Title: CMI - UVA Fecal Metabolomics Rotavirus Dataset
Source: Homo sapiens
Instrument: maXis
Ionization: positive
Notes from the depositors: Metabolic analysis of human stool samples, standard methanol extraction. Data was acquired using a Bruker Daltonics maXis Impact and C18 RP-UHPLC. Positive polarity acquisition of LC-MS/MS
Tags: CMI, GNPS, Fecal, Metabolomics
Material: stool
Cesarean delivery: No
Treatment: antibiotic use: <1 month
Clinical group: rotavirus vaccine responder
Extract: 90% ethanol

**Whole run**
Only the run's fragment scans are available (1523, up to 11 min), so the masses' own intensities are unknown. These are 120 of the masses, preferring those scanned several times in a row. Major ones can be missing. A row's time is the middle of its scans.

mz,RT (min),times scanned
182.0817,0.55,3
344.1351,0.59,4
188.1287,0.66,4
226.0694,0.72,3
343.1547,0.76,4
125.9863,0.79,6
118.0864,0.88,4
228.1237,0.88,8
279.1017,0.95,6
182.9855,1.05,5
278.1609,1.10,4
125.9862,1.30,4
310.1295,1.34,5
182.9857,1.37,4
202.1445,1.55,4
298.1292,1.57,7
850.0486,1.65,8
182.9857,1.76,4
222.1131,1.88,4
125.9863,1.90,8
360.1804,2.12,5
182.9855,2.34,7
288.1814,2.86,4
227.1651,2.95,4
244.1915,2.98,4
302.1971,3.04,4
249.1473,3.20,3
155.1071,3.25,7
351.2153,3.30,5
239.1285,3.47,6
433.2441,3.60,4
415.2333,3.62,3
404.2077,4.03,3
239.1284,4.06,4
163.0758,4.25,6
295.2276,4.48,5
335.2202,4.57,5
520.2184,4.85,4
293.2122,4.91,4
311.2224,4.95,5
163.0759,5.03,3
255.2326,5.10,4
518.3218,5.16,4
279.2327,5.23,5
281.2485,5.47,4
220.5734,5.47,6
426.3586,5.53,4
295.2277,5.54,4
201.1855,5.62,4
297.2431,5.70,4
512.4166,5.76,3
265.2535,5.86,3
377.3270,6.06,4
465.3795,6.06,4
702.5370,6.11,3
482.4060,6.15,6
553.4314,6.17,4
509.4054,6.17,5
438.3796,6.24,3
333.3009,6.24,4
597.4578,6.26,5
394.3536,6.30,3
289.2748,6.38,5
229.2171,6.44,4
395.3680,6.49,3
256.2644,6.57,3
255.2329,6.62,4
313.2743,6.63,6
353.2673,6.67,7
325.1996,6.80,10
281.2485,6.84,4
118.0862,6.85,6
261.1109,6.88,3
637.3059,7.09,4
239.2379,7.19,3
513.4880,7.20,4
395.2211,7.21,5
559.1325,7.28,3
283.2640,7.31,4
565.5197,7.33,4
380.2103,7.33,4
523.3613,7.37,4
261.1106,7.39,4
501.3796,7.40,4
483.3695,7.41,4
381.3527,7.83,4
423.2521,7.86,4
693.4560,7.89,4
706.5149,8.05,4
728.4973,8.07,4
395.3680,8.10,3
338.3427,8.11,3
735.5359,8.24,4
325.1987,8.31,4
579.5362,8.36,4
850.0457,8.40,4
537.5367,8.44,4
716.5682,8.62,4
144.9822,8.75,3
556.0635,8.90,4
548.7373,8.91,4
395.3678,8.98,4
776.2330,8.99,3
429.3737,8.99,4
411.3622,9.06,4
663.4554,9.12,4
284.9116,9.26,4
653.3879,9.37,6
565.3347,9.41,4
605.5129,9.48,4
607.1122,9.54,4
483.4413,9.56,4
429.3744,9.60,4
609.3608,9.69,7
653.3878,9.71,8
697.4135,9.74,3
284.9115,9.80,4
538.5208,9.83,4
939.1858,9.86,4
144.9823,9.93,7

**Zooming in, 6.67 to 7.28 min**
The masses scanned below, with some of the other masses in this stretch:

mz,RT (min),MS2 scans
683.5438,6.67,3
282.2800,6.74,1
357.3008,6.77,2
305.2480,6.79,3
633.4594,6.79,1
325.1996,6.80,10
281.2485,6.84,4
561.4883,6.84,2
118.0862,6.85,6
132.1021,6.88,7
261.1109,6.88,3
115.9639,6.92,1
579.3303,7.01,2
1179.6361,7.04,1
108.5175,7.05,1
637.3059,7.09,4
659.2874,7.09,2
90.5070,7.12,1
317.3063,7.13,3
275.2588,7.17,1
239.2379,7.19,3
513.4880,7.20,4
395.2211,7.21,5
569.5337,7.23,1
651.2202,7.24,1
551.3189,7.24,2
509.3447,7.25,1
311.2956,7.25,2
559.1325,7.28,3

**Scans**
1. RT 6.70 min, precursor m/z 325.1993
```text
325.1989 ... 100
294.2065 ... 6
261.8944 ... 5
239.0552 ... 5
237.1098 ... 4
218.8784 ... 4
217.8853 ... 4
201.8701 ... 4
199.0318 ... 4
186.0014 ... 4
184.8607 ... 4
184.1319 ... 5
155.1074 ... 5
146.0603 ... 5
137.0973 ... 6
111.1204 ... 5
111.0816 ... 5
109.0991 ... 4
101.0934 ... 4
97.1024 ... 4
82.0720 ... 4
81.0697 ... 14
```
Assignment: Fragments with one fitting formula: 155.1074 C9H15O2+, 81.0697 C6H9+.

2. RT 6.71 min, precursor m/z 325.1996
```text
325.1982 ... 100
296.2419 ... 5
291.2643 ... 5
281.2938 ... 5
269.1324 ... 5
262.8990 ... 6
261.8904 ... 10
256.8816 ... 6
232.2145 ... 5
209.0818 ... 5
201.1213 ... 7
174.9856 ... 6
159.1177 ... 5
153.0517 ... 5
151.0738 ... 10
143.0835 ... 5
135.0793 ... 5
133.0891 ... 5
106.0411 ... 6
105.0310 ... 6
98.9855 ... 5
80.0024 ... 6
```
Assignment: Fragments with one fitting formula: 159.1177 C12H15+.

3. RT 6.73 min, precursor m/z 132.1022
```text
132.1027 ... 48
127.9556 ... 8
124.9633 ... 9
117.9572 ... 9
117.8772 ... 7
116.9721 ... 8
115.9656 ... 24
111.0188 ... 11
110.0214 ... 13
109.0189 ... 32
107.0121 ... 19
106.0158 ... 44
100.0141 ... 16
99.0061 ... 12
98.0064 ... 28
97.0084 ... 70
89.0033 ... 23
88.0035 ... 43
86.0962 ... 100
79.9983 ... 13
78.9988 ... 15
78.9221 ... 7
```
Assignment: Ion C6H14NO2+, likely [M+H]+ of C6H13NO2; structure open. Some main peaks are unassigned, so the spectrum may be mixed.

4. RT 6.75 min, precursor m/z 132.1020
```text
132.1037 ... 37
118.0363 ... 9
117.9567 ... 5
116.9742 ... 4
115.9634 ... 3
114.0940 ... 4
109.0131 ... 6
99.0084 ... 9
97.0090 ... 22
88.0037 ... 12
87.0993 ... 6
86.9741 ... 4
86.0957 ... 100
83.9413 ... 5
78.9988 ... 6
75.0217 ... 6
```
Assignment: Ion C6H14NO2+, likely [M+H]+ of C6H13NO2; structure open. Likely class: Carboxylic acids and derivatives. This scan alone may not settle the call.
Peak formulas, by exact mass: m/z 86.0957 C5H12N+ (CH2O2 lost)
Structure candidates for C6H13NO2 [M+H]+, most likely first: Leucine, CC(C)CC(N)C(=O)O, p=0.12 | Isoleucine, CCC(C)C(N)C(=O)O, p=0.06 | Norleucine, CCCCC(N)C(=O)O, p=0.04 | not listed, p=0.78

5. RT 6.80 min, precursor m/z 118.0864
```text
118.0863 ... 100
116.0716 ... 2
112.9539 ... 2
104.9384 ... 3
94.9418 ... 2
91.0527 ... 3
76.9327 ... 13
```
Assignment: Tentative composition C5H12NO2+. This scan alone may not settle the call.

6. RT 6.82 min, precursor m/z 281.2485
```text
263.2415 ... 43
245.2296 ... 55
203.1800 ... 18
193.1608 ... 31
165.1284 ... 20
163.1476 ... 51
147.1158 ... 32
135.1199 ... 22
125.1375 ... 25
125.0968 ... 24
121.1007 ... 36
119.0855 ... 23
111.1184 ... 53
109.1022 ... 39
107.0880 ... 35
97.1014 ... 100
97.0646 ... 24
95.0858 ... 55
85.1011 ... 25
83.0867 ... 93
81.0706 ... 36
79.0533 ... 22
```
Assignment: The ion is C18H33O2+. This scan alone may not settle the call.

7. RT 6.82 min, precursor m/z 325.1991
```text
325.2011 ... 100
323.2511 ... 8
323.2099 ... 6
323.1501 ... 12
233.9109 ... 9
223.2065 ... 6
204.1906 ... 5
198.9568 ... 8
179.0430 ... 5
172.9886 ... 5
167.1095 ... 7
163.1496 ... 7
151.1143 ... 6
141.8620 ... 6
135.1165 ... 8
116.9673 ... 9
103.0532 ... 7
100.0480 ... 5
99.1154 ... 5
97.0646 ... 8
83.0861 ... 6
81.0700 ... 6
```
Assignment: Fragments with one fitting formula: 135.1165 C10H15+, 83.0861 C6H11+, 81.0700 C6H9+.

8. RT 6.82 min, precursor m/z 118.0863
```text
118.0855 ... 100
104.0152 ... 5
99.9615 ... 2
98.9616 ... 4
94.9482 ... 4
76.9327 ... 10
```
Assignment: The ion is C5H12NO2+.

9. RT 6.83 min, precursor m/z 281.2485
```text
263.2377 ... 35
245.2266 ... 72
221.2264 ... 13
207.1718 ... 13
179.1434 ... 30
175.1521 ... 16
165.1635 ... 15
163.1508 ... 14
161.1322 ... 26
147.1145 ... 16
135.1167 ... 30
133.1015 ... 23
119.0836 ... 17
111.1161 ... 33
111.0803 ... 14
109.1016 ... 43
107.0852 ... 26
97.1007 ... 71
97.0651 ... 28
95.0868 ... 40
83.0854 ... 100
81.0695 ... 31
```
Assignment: Ion C18H33O2+, likely [M+H]+ of C18H32O2; structure open.
Peak formulas, by exact mass: m/z 81.0695 C6H9+ | m/z 83.0854 C6H11+ (C12H22O2 lost) | m/z 97.0651 C6H9O+ (C12H24O lost) | m/z 97.1007 C7H13+ (C11H20O2 lost) | m/z 107.0852 C8H11+ (C10H22O2 lost) | m/z 109.1016 C8H13+ (C10H20O2 lost) | m/z 111.0803 C7H11O+ (C11H22O lost) | m/z 111.1161 C8H15+ (C10H18O2 lost) | m/z 133.1015 C10H13+ | m/z 135.1167 C10H15+ (C8H18O2 lost) | m/z 165.1635 C12H21+ (C6H12O2 lost) | m/z 179.1434 C12H19O+ (C6H14O lost) | m/z 221.2264 C16H29+ (C2H4O2 lost) | m/z 245.2266 C18H29+ (2 H2O lost) | m/z 263.2377 C18H31O+ (H2O lost)

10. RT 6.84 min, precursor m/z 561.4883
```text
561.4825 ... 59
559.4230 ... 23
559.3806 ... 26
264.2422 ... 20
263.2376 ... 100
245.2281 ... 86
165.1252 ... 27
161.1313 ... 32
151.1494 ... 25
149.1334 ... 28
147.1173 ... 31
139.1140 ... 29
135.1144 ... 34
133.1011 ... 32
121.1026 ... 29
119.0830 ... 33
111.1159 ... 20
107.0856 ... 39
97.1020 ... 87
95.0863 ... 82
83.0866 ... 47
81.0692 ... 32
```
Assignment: Elutes with scan 9, and the two masses fit one molecule, C18H32O2, as [M+H]+ there and [2M+H]+ here. From this scan alone: Fragments with one fitting formula: 147.1173 C11H15+, 133.1011 C10H13+, 107.0856 C8H11+, 95.0863 C7H11+, 81.0692 C6H9+.

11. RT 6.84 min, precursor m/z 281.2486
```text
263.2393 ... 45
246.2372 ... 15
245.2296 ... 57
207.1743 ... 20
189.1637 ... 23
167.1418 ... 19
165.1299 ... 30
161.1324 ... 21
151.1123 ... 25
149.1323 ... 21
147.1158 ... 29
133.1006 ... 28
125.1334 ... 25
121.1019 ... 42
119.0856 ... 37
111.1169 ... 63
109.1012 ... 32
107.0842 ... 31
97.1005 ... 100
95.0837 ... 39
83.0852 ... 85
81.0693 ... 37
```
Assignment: Ion C18H33O2+, likely [M+H]+ of C18H32O2; structure open. Likely class: Fatty Acyls.
Peak formulas, by exact mass: m/z 81.0693 C6H9+ | m/z 83.0852 C6H11+ (C12H22O2 lost) | m/z 97.1005 C7H13+ (C11H20O2 lost) | m/z 109.1012 C8H13+ (C10H20O2 lost) | m/z 111.1169 C8H15+ (C10H18O2 lost) | m/z 119.0856 C9H11+ | m/z 121.1019 C9H13+ (C9H20O2 lost) | m/z 125.1334 C9H17+ (C9H16O2 lost) | m/z 133.1006 C10H13+ | m/z 149.1323 C11H17+ (C7H16O2 lost) | m/z 151.1123 C10H15O+ (C8H18O lost) | m/z 207.1743 C14H23O+ (C4H10O lost)

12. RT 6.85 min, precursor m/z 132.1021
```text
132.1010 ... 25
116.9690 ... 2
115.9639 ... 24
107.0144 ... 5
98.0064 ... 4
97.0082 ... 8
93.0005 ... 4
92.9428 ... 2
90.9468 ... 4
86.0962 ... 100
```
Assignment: Tentatively Leucine, CC(C)CC(N)C(=O)O or a related isomer (C6H13NO2, [M+H]+). Likely class: Carboxylic acids and derivatives.
Peak formulas, by exact mass: m/z 86.0962 C5H12N+ (CH2O2 lost) | m/z 132.1010 C6H14NO2+ precursor

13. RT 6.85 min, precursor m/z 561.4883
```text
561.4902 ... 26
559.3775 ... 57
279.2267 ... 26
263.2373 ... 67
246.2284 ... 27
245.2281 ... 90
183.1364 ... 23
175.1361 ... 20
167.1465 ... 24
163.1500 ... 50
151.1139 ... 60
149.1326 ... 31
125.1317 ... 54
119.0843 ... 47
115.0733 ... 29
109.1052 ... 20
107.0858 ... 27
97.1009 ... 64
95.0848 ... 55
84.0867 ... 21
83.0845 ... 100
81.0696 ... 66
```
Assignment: Comes out with scan 9, and together they fit one molecule, C18H32O2, as [M+H]+ there and [2M+H]+ here. The ion is then C36H65O4+.

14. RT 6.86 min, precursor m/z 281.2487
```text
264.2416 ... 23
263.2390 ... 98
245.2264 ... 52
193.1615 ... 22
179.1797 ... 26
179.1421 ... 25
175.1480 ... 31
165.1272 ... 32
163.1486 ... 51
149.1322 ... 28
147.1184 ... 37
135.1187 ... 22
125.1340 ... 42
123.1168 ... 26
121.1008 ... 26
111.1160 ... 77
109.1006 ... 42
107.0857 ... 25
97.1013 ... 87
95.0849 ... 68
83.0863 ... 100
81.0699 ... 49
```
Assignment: Ion C18H33O2+, likely [M+H]+ of C18H32O2; structure open. Likely class: Fatty Acyls.
Peak formulas, by exact mass: m/z 81.0699 C6H9+ | m/z 83.0863 C6H11+ (C12H22O2 lost) | m/z 95.0849 C7H11+ (C11H22O2 lost) | m/z 97.1013 C7H13+ (C11H20O2 lost) | m/z 107.0857 C8H11+ (C10H22O2 lost) | m/z 109.1006 C8H13+ (C10H20O2 lost) | m/z 111.1160 C8H15+ (C10H18O2 lost) | m/z 121.1008 C9H13+ (C9H20O2 lost) | m/z 123.1168 C9H15+ (C9H18O2 lost) | m/z 149.1322 C11H17+ (C7H16O2 lost) | m/z 163.1486 C12H19+ (C6H14O2 lost) | m/z 165.1272 C11H17O+ (C7H16O lost) | m/z 179.1797 C13H23+ (C5H10O2 lost) | m/z 245.2264 C18H29+ (2 H2O lost)

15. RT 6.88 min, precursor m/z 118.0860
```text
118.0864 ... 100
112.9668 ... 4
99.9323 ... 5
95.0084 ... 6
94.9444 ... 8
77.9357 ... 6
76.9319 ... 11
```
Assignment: Tentative composition C5H12NO2+. This scan alone may not settle the call.

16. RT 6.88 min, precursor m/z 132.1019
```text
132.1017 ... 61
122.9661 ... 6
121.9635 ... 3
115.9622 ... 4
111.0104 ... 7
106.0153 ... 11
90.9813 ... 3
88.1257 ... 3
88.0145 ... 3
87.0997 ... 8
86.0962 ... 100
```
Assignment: Ion C6H14NO2+, likely [M+H]+ of C6H13NO2; structure open. Likely class: Carboxylic acids and derivatives. This scan alone may not settle the call.
Peak formulas, by exact mass: m/z 86.0962 C5H12N+ (CH2O2 lost) | m/z 132.1017 C6H14NO2+ precursor
Structure candidates for C6H13NO2 [M+H]+, most likely first: Leucine, CC(C)CC(N)C(=O)O, p=0.47 | Isoleucine, CCC(C)C(N)C(=O)O, p=0.06 | not listed, p=0.47

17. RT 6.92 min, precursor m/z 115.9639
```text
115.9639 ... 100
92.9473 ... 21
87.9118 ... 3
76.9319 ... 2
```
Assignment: Likely inorganic or metal-containing ion. This scan alone may not settle the call.

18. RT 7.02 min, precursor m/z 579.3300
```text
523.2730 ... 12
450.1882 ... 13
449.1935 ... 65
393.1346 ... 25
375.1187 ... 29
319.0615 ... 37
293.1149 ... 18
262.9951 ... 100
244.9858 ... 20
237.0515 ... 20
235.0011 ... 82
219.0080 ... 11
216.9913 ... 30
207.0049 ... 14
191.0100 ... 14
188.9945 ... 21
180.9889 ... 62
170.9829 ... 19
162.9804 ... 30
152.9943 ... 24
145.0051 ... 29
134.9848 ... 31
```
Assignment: Tentative composition C28H52O10P+.
Peak formulas, by exact mass: m/z 134.9848 C3H4O4P+ | m/z 145.0051 C5H6O3P+ | m/z 152.9943 C3H6O5P+ | m/z 180.9889 C4H6O6P+ | m/z 188.9945 C6H6O5P+ | m/z 191.0100 C6H8O5P+ | m/z 207.0049 C6H8O6P+ | m/z 235.0011 C7H8O7P+ | m/z 237.0515 C8H14O6P+ | m/z 244.9858 C8H6O7P+ | m/z 262.9951 C8H8O8P+ | m/z 293.1149 C12H22O6P+ | m/z 449.1935 C20H34O9P+ (C8H18O lost)

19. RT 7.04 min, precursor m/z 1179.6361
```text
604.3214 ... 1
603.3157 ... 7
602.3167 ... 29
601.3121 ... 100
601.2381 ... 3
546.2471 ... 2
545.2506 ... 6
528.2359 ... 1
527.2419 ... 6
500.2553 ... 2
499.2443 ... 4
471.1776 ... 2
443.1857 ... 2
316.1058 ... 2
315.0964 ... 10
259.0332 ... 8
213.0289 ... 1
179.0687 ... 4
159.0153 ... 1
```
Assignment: Tentative composition C56H102NaO20P2+. Another ion of the same compound would help confirm this. Some main peaks are unassigned, so the spectrum may be mixed.

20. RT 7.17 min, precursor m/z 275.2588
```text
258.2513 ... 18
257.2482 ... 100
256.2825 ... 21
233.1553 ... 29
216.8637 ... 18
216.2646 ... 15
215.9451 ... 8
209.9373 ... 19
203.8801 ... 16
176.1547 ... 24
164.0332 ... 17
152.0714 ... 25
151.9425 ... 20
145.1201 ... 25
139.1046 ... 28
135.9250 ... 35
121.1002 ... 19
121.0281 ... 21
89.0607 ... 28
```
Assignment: Tentative composition C16H35O3+. Possibly formed in the source.

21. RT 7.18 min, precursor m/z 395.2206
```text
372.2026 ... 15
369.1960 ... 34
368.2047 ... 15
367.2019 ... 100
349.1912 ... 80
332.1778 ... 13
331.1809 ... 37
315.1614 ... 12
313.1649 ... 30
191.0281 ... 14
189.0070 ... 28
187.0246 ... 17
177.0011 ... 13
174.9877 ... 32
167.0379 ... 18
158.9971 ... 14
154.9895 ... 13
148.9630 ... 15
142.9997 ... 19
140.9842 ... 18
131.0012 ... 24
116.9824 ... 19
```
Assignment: Not annotated.

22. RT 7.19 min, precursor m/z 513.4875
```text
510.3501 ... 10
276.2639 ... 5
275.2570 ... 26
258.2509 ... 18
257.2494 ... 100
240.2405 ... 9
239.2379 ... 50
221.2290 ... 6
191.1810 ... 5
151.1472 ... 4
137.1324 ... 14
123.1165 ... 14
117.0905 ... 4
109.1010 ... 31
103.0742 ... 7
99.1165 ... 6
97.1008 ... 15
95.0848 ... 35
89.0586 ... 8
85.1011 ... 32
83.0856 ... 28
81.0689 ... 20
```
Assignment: The ion is C32H65O4+.
Peak formulas, by exact mass: m/z 81.0689 C6H9+ | m/z 83.0856 C6H11+ | m/z 85.1011 C6H13+ | m/z 95.0848 C7H11+ | m/z 97.1008 C7H13+ | m/z 99.1165 C7H15+ | m/z 109.1010 C8H13+ | m/z 117.0905 C6H13O2+ | m/z 123.1165 C9H15+ | m/z 137.1324 C10H17+ | m/z 151.1472 C11H19+ | m/z 239.2379 C16H31O+ | m/z 275.2570 C16H35O3+

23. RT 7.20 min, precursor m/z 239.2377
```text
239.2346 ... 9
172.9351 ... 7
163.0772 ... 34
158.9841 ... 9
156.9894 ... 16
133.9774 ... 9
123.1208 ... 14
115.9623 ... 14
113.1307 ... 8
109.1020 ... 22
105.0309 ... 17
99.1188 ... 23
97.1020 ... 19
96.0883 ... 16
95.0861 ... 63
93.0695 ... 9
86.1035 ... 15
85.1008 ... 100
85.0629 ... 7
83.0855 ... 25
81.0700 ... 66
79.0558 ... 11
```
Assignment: The ion is C16H31O+. This scan alone may not settle the call.
Peak formulas, by exact mass: m/z 81.0700 C6H9+ (C10H22O lost) | m/z 83.0855 C6H11+ (C10H20O lost) | m/z 85.1008 C6H13+ (C10H18O lost) | m/z 93.0695 C7H9+ | m/z 95.0861 C7H11+ (C9H20O lost) | m/z 97.1020 C7H13+ (C9H18O lost) | m/z 109.1020 C8H13+ (C8H18O lost) | m/z 239.2346 C16H31O+ precursor

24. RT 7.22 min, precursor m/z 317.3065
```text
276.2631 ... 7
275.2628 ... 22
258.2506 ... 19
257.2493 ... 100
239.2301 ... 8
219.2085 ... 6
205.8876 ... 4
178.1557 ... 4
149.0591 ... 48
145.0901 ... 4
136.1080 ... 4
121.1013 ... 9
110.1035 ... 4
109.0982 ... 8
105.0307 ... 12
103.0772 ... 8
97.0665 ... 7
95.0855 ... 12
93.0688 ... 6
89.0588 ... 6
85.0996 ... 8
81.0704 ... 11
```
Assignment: Tentative composition C19H41O3+. This scan alone may not settle the call.

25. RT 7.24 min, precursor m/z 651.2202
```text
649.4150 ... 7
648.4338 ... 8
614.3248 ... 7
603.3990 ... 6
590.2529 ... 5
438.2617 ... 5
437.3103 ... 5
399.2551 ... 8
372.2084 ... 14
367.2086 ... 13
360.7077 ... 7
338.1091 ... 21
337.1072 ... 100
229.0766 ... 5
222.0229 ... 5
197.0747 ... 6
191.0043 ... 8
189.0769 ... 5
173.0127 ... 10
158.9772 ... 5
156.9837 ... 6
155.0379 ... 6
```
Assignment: The ion is C36H36NaO10+. This scan alone may not settle the call.
Peak formulas, by exact mass: m/z 337.1072 C20H17O5+ | m/z 372.2084 C26H28O2+•

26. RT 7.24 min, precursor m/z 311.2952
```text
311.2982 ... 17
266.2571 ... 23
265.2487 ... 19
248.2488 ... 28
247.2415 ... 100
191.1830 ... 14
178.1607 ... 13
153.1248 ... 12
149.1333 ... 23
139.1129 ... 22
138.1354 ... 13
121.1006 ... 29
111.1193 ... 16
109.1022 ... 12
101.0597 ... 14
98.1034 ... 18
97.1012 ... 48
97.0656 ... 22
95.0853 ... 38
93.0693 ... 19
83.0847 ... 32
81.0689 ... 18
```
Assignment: Ion C20H39O2+, likely [M+H]+ of C20H38O2; structure open.
Peak formulas, by exact mass: m/z 81.0689 C6H9+ | m/z 83.0847 C6H11+ | m/z 93.0693 C7H9+ | m/z 95.0853 C7H11+ | m/z 97.0656 C6H9O+ | m/z 97.1012 C7H13+ | m/z 101.0597 C5H9O2+ | m/z 109.1022 C8H13+ | m/z 121.1006 C9H13+ | m/z 149.1333 C11H17+ | m/z 247.2415 C18H31+ | m/z 311.2982 C20H39O2+ precursor

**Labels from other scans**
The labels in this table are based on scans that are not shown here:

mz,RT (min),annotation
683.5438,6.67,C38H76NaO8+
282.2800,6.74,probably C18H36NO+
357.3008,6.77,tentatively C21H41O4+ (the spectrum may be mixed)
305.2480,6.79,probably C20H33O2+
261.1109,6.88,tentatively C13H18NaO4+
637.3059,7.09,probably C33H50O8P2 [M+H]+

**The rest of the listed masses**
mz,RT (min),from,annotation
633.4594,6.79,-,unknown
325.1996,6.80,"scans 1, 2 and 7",unknown
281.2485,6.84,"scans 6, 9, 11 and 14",probably C18H32O2 [M+H]+
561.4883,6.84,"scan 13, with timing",probably [2M+H]+ of the molecule that gives 281.2485 (C18H32O2)
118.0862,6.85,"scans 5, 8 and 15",tentatively C5H12NO2+
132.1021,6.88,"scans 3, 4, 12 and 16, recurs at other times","tentatively Leucine or an isomer, C6H13NO2 [M+H]+ (perhaps background, or a peak's tail)"
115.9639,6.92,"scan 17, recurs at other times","probably an inorganic or metal-containing ion (perhaps background, or a peak's tail)"
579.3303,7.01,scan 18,tentatively C28H52O10P+
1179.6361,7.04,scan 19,tentatively C56H102NaO20P2+ (the spectrum may be mixed)
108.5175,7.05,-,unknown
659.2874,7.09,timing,probably [M+Na]+ of the molecule that gives 637.3059 (C33H50O8P2)
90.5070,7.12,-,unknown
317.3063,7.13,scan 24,tentatively C19H41O3+
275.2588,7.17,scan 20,tentatively C16H35O3+
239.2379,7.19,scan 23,probably C16H31O+
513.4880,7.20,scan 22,C32H65O4+
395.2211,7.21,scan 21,unknown
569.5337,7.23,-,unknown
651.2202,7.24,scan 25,probably C36H36NaO10+
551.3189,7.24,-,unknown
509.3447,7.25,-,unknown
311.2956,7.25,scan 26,probably C20H38O2 [M+H]+
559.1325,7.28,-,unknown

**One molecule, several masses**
- At 6.84 min, 2 masses probably come from one molecule, C18H32O2: 281.2485 [M+H]+ and 561.4883 [2M+H]+.
- At 7.09 min, 2 masses probably come from one molecule, C33H50O8P2: 637.3059 [M+H]+ and 659.2874 [M+Na]+.